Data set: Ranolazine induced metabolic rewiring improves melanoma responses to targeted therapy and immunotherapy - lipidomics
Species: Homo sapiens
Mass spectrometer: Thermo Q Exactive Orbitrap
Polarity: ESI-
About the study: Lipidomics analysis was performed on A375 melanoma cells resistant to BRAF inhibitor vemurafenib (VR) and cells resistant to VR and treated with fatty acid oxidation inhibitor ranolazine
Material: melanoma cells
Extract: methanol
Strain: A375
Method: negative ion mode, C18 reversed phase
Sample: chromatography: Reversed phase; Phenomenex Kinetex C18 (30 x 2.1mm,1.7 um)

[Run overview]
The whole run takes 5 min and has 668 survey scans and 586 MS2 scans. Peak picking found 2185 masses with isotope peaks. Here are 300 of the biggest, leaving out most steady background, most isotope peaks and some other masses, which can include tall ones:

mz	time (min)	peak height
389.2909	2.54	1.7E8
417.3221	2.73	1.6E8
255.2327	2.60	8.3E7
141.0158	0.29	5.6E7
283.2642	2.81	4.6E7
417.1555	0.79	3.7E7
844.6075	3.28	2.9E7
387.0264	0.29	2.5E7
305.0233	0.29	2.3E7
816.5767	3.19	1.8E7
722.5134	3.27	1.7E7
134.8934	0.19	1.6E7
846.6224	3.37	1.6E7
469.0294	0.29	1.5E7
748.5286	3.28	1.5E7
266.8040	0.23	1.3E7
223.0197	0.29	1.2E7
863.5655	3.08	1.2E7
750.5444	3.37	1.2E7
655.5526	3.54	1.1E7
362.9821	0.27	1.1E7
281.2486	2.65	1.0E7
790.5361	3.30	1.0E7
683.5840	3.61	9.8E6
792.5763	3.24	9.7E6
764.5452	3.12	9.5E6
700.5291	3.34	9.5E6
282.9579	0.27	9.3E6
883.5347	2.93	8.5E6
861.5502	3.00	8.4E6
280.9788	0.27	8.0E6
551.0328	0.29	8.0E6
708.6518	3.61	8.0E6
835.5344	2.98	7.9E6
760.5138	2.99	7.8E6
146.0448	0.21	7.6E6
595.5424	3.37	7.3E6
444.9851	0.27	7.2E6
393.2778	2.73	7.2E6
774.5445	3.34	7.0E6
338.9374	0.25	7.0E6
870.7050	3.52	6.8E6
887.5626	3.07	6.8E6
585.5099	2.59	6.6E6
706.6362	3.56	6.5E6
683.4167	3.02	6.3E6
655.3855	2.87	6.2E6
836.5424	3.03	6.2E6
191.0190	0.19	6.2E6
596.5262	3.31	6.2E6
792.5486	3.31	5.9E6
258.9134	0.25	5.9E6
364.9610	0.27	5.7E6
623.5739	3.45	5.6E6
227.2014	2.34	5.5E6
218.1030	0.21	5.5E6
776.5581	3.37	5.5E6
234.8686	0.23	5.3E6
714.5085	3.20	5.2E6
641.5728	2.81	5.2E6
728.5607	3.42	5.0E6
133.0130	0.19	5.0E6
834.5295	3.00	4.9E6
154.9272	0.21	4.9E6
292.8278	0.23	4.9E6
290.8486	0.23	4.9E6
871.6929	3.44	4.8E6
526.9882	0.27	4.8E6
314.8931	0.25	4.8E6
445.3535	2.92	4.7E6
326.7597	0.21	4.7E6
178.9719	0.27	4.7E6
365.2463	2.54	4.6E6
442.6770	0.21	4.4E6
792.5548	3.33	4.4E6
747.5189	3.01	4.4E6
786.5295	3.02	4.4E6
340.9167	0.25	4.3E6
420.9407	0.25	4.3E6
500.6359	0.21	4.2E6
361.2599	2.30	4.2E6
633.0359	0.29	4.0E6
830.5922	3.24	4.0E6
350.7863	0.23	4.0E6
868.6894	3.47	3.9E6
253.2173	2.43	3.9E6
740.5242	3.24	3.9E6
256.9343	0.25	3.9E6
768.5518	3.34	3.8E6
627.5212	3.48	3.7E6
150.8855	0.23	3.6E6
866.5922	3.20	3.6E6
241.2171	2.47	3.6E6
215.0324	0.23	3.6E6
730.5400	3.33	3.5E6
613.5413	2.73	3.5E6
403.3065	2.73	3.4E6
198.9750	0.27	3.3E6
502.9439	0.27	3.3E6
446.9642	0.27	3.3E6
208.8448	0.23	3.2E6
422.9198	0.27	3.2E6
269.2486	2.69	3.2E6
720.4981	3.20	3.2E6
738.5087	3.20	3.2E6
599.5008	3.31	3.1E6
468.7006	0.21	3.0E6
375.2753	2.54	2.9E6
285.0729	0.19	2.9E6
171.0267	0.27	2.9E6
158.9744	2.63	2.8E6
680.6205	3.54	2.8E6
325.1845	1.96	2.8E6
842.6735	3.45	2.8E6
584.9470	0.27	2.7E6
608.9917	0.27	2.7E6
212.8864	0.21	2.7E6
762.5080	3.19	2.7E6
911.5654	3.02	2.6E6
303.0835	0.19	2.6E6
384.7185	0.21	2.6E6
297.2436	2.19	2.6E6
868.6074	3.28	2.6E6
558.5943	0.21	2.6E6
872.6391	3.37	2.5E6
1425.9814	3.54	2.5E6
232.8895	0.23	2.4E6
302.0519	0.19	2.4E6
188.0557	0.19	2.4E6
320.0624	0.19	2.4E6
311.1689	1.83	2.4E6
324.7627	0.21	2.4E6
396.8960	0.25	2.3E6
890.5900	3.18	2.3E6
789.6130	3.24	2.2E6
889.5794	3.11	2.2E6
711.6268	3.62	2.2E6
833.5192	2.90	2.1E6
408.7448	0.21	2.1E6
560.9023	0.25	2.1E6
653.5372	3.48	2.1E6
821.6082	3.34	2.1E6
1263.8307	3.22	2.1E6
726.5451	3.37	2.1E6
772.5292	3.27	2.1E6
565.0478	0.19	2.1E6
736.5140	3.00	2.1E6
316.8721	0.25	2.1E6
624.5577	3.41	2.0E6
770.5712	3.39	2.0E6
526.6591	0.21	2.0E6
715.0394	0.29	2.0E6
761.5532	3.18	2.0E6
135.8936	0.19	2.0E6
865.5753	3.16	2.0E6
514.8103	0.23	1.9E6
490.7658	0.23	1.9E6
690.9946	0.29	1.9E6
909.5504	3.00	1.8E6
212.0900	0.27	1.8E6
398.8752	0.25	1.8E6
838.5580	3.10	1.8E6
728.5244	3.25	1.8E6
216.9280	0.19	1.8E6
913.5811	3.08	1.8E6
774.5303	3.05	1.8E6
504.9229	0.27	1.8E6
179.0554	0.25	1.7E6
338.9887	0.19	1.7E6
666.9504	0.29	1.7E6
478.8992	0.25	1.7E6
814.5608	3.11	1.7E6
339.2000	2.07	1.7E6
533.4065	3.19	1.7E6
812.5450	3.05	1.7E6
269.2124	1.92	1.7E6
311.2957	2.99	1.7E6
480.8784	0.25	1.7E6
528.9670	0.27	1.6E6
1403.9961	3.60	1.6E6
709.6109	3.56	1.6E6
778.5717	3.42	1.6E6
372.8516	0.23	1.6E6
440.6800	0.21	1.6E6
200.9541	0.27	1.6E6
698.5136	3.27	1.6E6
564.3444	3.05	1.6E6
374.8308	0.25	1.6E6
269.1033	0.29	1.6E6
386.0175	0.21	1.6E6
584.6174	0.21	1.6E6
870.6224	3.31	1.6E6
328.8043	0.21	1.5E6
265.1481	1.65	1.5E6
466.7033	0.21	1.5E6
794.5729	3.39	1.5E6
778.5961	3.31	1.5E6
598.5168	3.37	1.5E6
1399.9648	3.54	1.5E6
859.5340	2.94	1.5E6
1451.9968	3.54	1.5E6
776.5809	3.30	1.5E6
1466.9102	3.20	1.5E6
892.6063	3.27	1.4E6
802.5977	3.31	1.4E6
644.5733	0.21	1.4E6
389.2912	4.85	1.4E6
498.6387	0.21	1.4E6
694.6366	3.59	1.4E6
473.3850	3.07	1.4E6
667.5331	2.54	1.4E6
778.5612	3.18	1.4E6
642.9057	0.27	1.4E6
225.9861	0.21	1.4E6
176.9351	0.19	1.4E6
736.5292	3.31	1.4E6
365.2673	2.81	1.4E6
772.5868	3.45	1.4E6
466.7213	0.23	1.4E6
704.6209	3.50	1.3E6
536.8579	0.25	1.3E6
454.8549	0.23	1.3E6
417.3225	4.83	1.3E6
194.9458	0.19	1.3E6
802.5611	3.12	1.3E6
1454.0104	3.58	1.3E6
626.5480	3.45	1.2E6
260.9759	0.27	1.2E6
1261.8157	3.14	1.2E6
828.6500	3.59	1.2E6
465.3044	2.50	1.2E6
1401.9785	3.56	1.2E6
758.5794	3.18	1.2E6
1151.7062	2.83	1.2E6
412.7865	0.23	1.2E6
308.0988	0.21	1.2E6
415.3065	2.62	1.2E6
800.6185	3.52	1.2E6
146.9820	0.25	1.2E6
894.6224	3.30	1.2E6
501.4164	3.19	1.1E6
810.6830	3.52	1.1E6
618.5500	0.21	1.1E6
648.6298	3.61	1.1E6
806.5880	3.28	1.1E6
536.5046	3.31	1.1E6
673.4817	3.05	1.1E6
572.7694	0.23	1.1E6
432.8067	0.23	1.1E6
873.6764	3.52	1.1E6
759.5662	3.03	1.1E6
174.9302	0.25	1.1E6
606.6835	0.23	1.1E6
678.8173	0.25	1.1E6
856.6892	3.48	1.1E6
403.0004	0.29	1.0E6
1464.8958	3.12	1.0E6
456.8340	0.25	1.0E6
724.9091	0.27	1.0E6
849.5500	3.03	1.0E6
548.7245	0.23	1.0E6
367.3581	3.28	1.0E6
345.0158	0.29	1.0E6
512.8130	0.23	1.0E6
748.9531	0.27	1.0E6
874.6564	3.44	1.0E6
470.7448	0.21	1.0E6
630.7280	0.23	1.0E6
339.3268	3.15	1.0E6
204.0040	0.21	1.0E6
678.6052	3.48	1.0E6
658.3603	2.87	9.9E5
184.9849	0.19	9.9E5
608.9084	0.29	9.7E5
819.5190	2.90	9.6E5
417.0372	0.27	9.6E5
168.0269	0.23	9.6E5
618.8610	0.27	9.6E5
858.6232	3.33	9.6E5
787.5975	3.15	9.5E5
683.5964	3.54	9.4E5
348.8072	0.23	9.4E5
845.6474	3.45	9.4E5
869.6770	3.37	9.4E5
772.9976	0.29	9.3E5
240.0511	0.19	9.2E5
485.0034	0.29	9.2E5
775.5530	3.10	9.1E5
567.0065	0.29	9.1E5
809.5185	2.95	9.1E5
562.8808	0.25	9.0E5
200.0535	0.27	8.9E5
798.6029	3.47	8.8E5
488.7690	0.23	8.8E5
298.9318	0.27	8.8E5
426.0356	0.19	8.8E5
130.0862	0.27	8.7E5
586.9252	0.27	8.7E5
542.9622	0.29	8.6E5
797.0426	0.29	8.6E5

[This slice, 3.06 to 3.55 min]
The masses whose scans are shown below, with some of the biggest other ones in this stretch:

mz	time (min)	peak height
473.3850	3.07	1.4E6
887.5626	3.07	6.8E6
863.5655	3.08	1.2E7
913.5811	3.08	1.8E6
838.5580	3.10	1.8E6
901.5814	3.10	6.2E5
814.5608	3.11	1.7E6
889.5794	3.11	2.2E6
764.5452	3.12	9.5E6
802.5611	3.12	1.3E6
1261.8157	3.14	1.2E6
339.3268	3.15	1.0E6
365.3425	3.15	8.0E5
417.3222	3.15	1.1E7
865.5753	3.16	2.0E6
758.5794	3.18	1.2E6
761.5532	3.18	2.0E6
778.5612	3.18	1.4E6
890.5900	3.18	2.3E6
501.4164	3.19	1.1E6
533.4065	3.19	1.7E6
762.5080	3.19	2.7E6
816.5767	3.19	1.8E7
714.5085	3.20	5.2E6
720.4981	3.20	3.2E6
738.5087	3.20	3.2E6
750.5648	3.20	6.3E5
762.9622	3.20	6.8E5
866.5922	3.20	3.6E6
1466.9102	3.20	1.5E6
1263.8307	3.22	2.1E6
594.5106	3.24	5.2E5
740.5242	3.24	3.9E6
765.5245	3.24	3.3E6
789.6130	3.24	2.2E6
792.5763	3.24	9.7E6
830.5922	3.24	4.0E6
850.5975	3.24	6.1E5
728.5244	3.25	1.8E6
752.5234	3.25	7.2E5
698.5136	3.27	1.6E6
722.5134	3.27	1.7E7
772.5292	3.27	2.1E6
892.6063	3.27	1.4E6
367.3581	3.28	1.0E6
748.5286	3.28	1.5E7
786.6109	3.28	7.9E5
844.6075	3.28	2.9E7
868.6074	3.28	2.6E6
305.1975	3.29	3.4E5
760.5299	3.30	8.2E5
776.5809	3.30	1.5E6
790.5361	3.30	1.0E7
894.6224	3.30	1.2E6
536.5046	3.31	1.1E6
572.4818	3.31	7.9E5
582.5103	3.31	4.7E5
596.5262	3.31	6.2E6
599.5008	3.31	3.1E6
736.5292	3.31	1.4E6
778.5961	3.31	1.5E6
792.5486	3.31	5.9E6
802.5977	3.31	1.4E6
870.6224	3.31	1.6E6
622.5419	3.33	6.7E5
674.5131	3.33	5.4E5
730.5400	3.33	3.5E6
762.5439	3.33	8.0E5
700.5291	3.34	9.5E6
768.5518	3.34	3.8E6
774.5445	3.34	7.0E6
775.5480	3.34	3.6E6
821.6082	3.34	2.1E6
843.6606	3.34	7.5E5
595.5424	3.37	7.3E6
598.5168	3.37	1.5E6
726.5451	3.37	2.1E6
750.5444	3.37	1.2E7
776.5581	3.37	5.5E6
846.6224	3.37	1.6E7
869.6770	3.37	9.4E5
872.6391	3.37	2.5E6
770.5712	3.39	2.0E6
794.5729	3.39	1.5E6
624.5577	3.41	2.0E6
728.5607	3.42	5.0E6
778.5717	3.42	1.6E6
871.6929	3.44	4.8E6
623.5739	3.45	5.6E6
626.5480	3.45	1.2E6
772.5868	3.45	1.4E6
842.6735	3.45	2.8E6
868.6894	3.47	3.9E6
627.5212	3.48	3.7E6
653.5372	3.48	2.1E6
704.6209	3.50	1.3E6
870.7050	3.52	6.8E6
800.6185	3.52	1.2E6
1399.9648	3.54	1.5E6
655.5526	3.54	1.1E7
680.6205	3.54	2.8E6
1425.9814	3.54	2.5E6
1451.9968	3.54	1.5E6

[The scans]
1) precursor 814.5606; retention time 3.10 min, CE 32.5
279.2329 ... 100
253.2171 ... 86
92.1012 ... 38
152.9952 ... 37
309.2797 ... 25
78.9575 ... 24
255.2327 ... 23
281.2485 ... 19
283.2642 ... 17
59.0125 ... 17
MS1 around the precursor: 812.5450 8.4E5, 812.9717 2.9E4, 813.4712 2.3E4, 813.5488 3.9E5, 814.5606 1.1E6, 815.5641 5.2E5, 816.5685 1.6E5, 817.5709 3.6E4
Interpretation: Ion C44H81NO10P-, likely [M+CH3COO]- of C42H78NO8P; structure open. Estimated probability 0.93.

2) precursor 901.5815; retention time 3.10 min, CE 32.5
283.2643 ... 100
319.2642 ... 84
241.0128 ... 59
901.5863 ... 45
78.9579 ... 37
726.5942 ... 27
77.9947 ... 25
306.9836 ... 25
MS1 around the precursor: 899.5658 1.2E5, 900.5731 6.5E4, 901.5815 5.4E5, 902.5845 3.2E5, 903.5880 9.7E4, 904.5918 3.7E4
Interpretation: PI 18:0_21:3, C48H87O13P, [M-H]-; phosphatidylinositol by its class-specific fragments. Double-bond positions are not determined.

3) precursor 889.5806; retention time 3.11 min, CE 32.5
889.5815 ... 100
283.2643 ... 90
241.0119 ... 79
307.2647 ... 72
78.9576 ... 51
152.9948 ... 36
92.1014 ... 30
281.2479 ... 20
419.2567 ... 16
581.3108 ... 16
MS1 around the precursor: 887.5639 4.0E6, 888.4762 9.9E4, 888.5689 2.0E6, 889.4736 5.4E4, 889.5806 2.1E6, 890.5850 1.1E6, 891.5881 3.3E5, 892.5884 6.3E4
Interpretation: Fragments are those of a phosphatidylinositol. Mass fits PI 18:0_20:2, C47H87O13P, as [M-H]-.

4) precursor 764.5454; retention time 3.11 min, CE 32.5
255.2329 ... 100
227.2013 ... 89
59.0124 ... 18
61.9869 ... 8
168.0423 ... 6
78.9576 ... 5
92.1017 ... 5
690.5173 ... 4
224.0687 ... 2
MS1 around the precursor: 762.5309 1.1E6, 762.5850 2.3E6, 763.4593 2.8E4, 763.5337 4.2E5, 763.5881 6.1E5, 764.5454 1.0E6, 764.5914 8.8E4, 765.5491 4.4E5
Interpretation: Ion C40H79NO10P-, likely [M+CH3COO]- of C38H76NO8P; structure open. Estimated probability 0.99. Class: Glycerophospholipids.

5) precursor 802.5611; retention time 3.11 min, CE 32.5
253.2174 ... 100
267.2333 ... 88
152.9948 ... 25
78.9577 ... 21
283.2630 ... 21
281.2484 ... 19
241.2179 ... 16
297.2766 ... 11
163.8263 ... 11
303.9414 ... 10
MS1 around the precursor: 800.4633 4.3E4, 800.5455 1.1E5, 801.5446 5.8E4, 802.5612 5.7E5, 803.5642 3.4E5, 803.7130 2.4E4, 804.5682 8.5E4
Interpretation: Ion C43H81NO10P-, likely [M+HCOO]- of C42H80NO8P; structure open. Estimated probability 0.96. Class: Glycerophospholipids.

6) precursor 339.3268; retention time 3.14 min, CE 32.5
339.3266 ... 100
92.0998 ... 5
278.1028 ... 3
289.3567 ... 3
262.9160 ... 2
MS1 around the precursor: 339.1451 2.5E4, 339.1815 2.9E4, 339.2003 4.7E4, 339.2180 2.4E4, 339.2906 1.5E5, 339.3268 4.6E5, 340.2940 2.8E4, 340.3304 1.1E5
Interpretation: Tentative composition C22H43O2-.

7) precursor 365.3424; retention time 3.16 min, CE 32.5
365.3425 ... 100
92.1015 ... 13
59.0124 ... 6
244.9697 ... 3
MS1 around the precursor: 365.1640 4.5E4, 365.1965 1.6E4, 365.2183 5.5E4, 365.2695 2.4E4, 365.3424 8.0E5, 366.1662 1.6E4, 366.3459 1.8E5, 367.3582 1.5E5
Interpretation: Tentative composition C24H45O2-. This scan alone may not settle the call.

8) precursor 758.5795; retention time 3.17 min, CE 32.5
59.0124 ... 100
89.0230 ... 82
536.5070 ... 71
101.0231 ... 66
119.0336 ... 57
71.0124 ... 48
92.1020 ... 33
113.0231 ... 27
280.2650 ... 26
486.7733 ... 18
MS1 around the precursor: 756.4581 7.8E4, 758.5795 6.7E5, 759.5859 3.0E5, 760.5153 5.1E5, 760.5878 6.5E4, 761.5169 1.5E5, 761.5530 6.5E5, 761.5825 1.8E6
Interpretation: Tentative composition C42H80NO10-. This scan alone may not settle the call.

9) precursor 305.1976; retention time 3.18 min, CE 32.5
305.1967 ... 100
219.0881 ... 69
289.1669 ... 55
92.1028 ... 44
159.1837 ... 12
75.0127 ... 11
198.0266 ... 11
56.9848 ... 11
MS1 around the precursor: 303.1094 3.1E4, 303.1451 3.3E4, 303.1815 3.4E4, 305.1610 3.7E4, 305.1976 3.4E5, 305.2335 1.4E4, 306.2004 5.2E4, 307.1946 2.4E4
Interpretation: Tentative composition C15H29O6-. This scan alone may not settle the call.

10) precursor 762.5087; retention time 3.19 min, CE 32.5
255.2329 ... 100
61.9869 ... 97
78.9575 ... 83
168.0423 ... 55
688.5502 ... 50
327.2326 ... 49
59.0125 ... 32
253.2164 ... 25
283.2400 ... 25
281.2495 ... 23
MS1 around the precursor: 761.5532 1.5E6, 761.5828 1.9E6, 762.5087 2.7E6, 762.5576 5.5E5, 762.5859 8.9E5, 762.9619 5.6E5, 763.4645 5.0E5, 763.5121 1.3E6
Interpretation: Level 3: PE 16:0_22:6 | C43H74NO8P | [M-H]-.

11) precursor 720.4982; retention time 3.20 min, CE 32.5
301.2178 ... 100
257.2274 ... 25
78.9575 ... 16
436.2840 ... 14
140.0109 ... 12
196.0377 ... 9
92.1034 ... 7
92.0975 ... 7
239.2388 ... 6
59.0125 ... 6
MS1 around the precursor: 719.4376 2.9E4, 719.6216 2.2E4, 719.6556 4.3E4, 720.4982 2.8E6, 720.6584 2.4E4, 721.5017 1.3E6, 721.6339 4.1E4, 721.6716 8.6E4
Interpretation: A weak lead: PE O-36:6, C41H72NO7P, [M-H]-. Estimated probability 0.51.

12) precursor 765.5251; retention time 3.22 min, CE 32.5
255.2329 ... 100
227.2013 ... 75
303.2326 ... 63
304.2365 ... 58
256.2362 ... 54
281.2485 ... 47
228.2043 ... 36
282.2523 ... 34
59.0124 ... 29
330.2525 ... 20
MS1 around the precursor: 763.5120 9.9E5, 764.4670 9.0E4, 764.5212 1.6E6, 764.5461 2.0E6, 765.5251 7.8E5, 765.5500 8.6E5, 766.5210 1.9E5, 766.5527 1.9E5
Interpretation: Probably PE 38:5, C43H76NO8P, as [M-H]-. The selected precursor is its M+1 isotope peak. Estimated probability 0.77. The spectrum may be mixed.

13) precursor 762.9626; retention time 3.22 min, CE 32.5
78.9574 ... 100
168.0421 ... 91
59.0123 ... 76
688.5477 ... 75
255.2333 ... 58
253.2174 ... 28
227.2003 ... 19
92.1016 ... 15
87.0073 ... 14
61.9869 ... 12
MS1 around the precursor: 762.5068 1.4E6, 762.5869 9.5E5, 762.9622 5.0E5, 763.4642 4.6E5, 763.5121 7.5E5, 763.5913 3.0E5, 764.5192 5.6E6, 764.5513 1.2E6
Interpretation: Likely multiply charged ion. This ion alone may not settle the call. Estimated probability 0.90. The spectrum may be mixed.

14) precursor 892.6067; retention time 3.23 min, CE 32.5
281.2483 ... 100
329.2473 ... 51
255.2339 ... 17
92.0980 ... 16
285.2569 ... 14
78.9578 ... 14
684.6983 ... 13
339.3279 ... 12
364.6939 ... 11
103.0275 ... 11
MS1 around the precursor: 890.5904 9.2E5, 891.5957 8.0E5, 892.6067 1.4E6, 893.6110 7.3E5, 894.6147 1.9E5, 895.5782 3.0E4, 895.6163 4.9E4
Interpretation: Tentative composition C50H87NO10P-. This scan alone may not settle the call. Estimated probability 0.70.

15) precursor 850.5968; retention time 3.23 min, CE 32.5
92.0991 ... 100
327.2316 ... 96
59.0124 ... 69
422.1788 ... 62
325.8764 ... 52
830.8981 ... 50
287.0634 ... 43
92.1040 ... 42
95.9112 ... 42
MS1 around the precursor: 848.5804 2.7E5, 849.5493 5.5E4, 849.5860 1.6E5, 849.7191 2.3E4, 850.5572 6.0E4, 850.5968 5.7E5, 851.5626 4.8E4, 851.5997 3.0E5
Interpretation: Tentative composition C48H85NO9P-. This scan alone may not settle the call. Much of the strong signal is not assigned to this ion.

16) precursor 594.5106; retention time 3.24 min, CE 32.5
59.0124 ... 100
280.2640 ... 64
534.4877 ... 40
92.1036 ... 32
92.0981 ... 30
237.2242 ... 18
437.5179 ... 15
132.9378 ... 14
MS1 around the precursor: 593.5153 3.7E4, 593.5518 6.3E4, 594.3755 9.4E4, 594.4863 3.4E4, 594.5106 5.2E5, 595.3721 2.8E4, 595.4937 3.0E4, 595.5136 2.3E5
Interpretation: Mass differences fit C2H4O2 to 534.4877. Tentative composition C36H68NO5-. This scan alone may not settle the call.

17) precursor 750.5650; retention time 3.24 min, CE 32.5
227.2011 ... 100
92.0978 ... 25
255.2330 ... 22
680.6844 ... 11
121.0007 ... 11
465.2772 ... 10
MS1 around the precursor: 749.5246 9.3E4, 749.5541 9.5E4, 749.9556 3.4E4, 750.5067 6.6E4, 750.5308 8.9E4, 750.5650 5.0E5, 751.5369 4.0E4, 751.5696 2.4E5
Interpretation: Tentative composition C40H81NO9P-. Estimated probability 0.72.

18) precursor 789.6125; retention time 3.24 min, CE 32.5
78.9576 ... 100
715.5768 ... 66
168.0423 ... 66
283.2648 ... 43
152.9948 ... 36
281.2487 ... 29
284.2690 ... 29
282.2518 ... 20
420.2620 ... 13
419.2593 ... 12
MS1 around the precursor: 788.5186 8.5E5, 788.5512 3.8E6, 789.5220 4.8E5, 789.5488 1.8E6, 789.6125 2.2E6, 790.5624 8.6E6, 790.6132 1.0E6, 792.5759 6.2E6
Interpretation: Ion formula C43H86N2O8P-; adduct and structure open. Estimated probability 0.97. Class: Sphingolipids. The spectrum may be mixed.

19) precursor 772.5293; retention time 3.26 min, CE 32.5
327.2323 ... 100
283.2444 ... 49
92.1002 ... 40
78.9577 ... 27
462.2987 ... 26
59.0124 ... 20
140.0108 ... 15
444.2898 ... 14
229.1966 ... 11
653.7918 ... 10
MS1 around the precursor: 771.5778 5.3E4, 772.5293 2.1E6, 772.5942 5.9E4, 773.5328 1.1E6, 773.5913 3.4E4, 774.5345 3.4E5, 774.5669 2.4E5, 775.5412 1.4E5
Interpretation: Ion C45H75NO7P-, likely [M-H]- of C45H76NO7P; structure open.

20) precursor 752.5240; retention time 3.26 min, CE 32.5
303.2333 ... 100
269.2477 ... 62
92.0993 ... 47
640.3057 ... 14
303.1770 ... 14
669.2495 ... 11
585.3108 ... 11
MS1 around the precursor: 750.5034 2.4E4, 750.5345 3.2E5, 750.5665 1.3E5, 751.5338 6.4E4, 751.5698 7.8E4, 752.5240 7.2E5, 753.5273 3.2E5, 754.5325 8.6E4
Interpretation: Ion C42H75NO8P-, likely [M-H]- of C42H76NO8P; structure open. Estimated probability 0.93. Class: Glycerophospholipids. This scan alone may not settle the call.

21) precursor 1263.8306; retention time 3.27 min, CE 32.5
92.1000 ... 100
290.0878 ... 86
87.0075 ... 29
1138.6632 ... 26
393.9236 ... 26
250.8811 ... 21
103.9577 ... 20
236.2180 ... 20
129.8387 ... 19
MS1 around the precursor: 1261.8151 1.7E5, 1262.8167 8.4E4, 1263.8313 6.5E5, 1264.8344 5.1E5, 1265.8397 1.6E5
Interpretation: Tentative composition C65H119N2O21-. Much of the strong signal is not assigned to this ion.

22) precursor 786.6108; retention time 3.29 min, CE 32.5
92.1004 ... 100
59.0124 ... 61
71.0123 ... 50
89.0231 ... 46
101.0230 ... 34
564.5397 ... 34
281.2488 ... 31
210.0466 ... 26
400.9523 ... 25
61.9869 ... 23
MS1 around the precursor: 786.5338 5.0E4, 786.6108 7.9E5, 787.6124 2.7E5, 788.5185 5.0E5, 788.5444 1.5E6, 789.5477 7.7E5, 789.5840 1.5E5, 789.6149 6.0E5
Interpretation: Tentative composition C44H84NO10-.

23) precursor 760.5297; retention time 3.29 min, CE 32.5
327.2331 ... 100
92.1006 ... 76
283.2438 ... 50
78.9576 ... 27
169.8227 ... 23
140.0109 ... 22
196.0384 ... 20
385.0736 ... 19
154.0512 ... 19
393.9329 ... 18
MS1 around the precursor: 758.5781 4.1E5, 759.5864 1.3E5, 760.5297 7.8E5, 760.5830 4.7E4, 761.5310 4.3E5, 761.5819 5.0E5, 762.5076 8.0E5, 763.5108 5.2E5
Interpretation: Tentative composition C44H75NO7P-.

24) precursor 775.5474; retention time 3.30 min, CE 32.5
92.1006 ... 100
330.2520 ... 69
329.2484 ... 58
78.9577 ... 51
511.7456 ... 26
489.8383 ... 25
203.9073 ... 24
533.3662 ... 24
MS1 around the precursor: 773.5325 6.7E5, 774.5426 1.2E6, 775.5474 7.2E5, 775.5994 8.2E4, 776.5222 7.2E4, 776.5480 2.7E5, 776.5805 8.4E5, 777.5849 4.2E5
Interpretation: Ion formula C45H77NO7P-; adduct and structure open. The selected precursor is its M+1 isotope peak.

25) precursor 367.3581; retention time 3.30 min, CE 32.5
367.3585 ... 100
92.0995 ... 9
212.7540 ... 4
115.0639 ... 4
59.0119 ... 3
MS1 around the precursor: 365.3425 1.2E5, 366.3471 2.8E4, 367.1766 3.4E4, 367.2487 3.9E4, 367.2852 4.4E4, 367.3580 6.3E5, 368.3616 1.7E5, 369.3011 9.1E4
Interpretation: Tentative composition C24H47O2-. Possibly formed in the source.

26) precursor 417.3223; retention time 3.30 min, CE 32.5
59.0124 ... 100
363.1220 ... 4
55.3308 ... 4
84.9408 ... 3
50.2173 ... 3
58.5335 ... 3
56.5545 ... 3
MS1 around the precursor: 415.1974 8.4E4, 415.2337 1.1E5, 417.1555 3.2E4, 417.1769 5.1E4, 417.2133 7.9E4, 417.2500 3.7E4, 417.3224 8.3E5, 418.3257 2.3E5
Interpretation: Tentative composition C23H45O6-.

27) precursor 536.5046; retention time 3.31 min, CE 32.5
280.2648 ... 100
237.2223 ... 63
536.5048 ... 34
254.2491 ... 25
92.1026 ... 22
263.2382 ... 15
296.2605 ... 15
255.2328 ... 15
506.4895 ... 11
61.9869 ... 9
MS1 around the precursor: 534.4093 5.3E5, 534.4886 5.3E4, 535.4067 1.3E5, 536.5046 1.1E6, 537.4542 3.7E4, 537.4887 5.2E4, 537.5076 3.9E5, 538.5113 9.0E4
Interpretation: A weak lead: Cer 34:1;O2, C34H67NO3, [M-H]-. Estimated probability 0.58.

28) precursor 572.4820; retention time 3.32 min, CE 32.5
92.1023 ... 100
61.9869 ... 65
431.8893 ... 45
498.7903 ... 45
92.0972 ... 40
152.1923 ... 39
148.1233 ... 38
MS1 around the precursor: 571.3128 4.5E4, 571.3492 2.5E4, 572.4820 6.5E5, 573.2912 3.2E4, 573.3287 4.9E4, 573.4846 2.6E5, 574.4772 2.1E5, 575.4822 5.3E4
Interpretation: Elutes with scan 27, and the two masses fit one molecule, C34H67NO3, as [M-H]- there and [M+Cl]- here. The ion is then C34H67ClNO3-.

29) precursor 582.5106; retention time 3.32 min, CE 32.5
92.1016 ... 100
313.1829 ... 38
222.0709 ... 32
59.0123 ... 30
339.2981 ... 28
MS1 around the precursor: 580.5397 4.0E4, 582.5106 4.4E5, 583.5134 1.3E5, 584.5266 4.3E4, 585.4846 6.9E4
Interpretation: Appears at about the same time as scan 27, and the two masses fit one molecule, C34H67NO3, as [M-H]- there and [M+HCOO]- here. That would make the ion C35H68NO5-.

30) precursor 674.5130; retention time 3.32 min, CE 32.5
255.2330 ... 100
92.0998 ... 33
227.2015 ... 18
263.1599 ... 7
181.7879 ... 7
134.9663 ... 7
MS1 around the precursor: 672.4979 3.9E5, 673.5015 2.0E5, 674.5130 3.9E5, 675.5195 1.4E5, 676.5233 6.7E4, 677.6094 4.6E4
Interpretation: Probably PE O-32:1, C37H74NO7P, as [M-H]-. Estimated probability 0.81.

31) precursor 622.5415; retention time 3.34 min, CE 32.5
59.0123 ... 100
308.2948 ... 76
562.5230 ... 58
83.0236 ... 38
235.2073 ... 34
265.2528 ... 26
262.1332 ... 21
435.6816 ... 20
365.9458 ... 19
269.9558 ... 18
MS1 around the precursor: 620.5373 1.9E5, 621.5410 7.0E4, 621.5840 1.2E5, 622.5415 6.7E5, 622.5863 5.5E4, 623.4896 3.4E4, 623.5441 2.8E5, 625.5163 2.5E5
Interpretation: Tentative composition C38H72NO5-. This scan alone may not settle the call.

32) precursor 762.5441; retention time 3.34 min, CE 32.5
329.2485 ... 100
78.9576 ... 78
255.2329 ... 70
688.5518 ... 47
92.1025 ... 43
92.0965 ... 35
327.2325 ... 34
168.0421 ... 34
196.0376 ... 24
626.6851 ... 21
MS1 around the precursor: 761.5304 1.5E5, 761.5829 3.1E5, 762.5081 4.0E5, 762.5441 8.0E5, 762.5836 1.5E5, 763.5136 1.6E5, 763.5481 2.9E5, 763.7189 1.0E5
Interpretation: Ion C44H77NO7P-, likely [M-H]- of C44H78NO7P; structure open. Estimated probability 0.91.

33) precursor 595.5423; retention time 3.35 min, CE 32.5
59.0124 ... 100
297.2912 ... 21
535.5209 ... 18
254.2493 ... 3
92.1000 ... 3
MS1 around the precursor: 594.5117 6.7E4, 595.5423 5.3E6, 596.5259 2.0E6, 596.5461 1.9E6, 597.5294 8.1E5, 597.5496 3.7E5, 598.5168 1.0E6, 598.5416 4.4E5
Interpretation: Mass differences fit C2H4O2 to 535.5209. Ion C36H71N2O4-, likely [M+CH3COO]- of C34H68N2O2; structure open.

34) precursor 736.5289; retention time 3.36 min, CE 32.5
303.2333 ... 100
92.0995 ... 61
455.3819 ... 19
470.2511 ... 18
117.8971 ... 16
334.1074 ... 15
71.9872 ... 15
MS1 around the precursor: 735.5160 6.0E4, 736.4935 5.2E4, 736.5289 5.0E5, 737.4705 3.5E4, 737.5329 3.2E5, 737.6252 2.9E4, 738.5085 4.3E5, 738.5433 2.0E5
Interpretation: Probably PC O-34:5, C42H76NO7P, as [M-H]-.

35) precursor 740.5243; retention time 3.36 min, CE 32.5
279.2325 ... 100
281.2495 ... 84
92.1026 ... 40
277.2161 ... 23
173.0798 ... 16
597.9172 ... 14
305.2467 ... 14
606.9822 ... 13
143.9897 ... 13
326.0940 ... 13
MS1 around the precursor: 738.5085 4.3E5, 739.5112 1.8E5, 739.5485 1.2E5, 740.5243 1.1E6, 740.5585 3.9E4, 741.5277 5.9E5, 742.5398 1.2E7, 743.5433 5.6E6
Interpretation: A weak lead: PE 36:3, C41H76NO8P, [M-H]-.

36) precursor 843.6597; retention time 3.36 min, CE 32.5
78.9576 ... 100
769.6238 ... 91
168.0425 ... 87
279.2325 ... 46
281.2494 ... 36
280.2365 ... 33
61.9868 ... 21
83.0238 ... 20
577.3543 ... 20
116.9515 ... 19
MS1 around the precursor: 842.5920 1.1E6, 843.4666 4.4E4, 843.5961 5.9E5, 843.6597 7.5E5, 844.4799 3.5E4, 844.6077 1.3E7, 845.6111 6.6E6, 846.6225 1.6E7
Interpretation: Ion formula C47H92N2O8P-; adduct and structure open.

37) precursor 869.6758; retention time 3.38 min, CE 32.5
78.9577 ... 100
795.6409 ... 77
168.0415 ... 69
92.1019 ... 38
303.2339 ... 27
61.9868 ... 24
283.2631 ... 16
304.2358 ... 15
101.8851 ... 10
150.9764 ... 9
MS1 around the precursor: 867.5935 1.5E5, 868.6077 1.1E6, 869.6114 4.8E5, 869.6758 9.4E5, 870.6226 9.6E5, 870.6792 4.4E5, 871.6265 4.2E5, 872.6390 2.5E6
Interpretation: Ion formula C49H94N2O8P-; adduct and structure open.

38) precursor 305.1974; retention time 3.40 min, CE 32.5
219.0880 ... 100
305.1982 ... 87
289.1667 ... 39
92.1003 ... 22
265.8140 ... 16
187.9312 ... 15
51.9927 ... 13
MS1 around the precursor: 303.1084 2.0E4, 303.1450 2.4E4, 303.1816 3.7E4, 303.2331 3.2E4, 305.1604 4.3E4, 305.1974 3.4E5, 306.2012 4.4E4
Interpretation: Tentative composition C15H29O6-. This scan alone may not settle the call.

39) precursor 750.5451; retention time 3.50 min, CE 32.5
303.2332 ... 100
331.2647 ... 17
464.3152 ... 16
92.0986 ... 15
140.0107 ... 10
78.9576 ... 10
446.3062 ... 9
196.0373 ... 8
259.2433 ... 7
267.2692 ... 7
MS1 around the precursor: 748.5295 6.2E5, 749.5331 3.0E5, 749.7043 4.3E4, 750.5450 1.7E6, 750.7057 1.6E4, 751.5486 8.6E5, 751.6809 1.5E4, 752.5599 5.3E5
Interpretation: Probably PE O-38:5, C43H78NO7P, as [M-H]-. Estimated probability 0.85.

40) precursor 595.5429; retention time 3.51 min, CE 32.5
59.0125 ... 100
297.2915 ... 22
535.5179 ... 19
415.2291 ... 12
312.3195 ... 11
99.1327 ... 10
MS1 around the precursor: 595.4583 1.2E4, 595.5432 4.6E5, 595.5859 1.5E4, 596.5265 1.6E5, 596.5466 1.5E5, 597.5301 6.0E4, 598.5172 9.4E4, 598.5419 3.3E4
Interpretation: Ion C36H71N2O4-, likely [M+CH3COO]- of C34H68N2O2; structure open.

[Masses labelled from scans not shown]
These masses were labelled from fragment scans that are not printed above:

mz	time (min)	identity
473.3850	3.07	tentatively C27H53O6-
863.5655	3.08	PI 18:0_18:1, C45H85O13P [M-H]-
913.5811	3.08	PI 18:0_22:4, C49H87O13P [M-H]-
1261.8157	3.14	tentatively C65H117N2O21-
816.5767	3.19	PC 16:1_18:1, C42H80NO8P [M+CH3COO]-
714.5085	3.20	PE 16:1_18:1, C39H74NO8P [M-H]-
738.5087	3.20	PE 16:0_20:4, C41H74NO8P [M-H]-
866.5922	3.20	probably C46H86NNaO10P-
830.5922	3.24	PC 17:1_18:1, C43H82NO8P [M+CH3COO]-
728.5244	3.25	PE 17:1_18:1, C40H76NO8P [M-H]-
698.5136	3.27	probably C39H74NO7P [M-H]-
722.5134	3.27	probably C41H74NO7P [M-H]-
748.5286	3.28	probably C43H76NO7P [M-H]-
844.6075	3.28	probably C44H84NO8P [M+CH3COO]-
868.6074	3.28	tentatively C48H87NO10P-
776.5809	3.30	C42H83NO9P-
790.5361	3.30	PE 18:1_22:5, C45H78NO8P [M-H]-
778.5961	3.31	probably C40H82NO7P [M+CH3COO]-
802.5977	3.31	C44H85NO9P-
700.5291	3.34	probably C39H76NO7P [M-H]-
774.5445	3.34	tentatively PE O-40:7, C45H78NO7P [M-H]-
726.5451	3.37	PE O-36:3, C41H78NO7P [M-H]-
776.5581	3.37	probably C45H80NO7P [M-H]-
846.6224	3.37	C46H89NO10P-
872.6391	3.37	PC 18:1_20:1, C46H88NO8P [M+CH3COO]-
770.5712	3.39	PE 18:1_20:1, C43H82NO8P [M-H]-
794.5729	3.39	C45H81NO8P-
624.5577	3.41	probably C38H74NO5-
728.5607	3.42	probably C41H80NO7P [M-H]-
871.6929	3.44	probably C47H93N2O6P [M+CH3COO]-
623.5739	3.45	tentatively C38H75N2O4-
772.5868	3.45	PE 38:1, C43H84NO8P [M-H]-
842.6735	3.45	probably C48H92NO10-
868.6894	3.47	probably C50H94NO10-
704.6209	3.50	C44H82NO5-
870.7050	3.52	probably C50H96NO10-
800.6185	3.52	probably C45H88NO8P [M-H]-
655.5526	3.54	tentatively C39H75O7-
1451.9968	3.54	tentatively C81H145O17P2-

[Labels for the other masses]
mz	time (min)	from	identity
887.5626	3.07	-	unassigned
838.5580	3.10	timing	probably [M-H+CH3COONa]- of the molecule that gives 802.5611 (C42H80NO8P)
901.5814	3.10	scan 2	PI 18:0_21:3, C48H87O13P [M-H]-
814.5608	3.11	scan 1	probably C42H78NO8P [M+CH3COO]-
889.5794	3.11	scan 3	PI 18:0_20:2, C47H87O13P [M-H]-
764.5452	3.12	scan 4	probably C38H76NO8P [M+CH3COO]-
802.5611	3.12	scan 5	probably C42H80NO8P [M+HCOO]-
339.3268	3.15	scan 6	tentatively C22H43O2-
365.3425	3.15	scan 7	tentatively C24H45O2-
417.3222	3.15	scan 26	tentatively C23H45O6-
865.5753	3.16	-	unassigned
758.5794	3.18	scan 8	tentatively C42H80NO10-
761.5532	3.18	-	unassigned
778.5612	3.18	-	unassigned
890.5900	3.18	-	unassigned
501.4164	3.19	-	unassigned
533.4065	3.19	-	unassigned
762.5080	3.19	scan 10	PE 16:0_22:6, C43H74NO8P [M-H]-
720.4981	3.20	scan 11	tentatively PE O-36:6, C41H72NO7P [M-H]-
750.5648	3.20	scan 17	tentatively C40H81NO9P-
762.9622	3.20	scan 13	probably a multiply charged ion
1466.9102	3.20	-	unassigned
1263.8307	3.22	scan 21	tentatively C65H119N2O21- (the spectrum may be mixed)
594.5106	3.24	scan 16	tentatively C36H68NO5-
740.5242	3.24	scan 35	tentatively PE 36:3, C41H76NO8P [M-H]-
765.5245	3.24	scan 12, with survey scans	probably an isotope peak of 764.5210
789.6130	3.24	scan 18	C43H86N2O8P- (the spectrum may be mixed)
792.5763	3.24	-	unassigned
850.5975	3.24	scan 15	tentatively C48H85NO9P- (the spectrum may be mixed)
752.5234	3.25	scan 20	probably C42H76NO8P [M-H]-
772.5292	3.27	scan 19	probably C45H76NO7P [M-H]-
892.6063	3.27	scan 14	tentatively C50H87NO10P-
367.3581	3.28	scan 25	tentatively C24H47O2-
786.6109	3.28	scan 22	tentatively C44H84NO10-
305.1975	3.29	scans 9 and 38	tentatively C15H29O6-
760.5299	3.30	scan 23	tentatively C44H75NO7P-
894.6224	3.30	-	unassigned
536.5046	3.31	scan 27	tentatively Cer 34:1;O2, C34H67NO3 [M-H]-
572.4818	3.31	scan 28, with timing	probably [M+Cl]- of the molecule that gives 536.5046 (tentatively Cer 34:1;O2)
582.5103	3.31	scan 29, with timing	probably [M+HCOO]- of the molecule that gives 536.5046 (tentatively Cer 34:1;O2)
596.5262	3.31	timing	probably [M+CH3COO]- of the molecule that gives 536.5046 (tentatively Cer 34:1;O2)
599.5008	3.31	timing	probably [M+NO3]- of the molecule that gives 536.5046 (tentatively Cer 34:1;O2)
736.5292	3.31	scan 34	likely PC O-34:5, C42H76NO7P [M-H]-
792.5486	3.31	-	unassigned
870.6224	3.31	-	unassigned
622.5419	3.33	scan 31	tentatively C38H72NO5-
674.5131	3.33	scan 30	likely PE O-32:1, C37H74NO7P [M-H]-
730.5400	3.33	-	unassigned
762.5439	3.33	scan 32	probably C44H78NO7P [M-H]-
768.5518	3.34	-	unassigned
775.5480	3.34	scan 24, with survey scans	probably an isotope peak of 774.5445
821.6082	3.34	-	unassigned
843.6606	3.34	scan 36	probably C47H92N2O8P-
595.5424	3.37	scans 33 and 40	probably C34H68N2O2 [M+CH3COO]-
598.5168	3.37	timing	probably [M+NO3]- of the molecule that gives 595.5424 (C34H68N2O2)
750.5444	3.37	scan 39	likely PE O-38:5, C43H78NO7P [M-H]-
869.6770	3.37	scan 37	probably C49H94N2O8P-
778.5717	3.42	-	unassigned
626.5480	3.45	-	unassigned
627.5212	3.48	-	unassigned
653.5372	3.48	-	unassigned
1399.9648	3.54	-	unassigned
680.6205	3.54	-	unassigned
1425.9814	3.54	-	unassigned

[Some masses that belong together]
- At 3.12 min, 2 masses probably come from one molecule, C42H80NO8P: 802.5611 [M+HCOO]- and 838.5580 [M-H+CH3COONa]-.
- At 3.31 min, 5 masses probably come from one molecule, tentatively Cer 34:1;O2 (C34H67NO3): 536.5046 [M-H]-, 582.5103 [M+HCOO]-, 596.5262 [M+CH3COO]-, 572.4818 [M+Cl]- and 599.5008 [M+NO3]-.
- At 3.37 min, 2 masses probably come from one molecule, C34H68N2O2: 595.5424 [M+CH3COO]- and 598.5168 [M+NO3]-.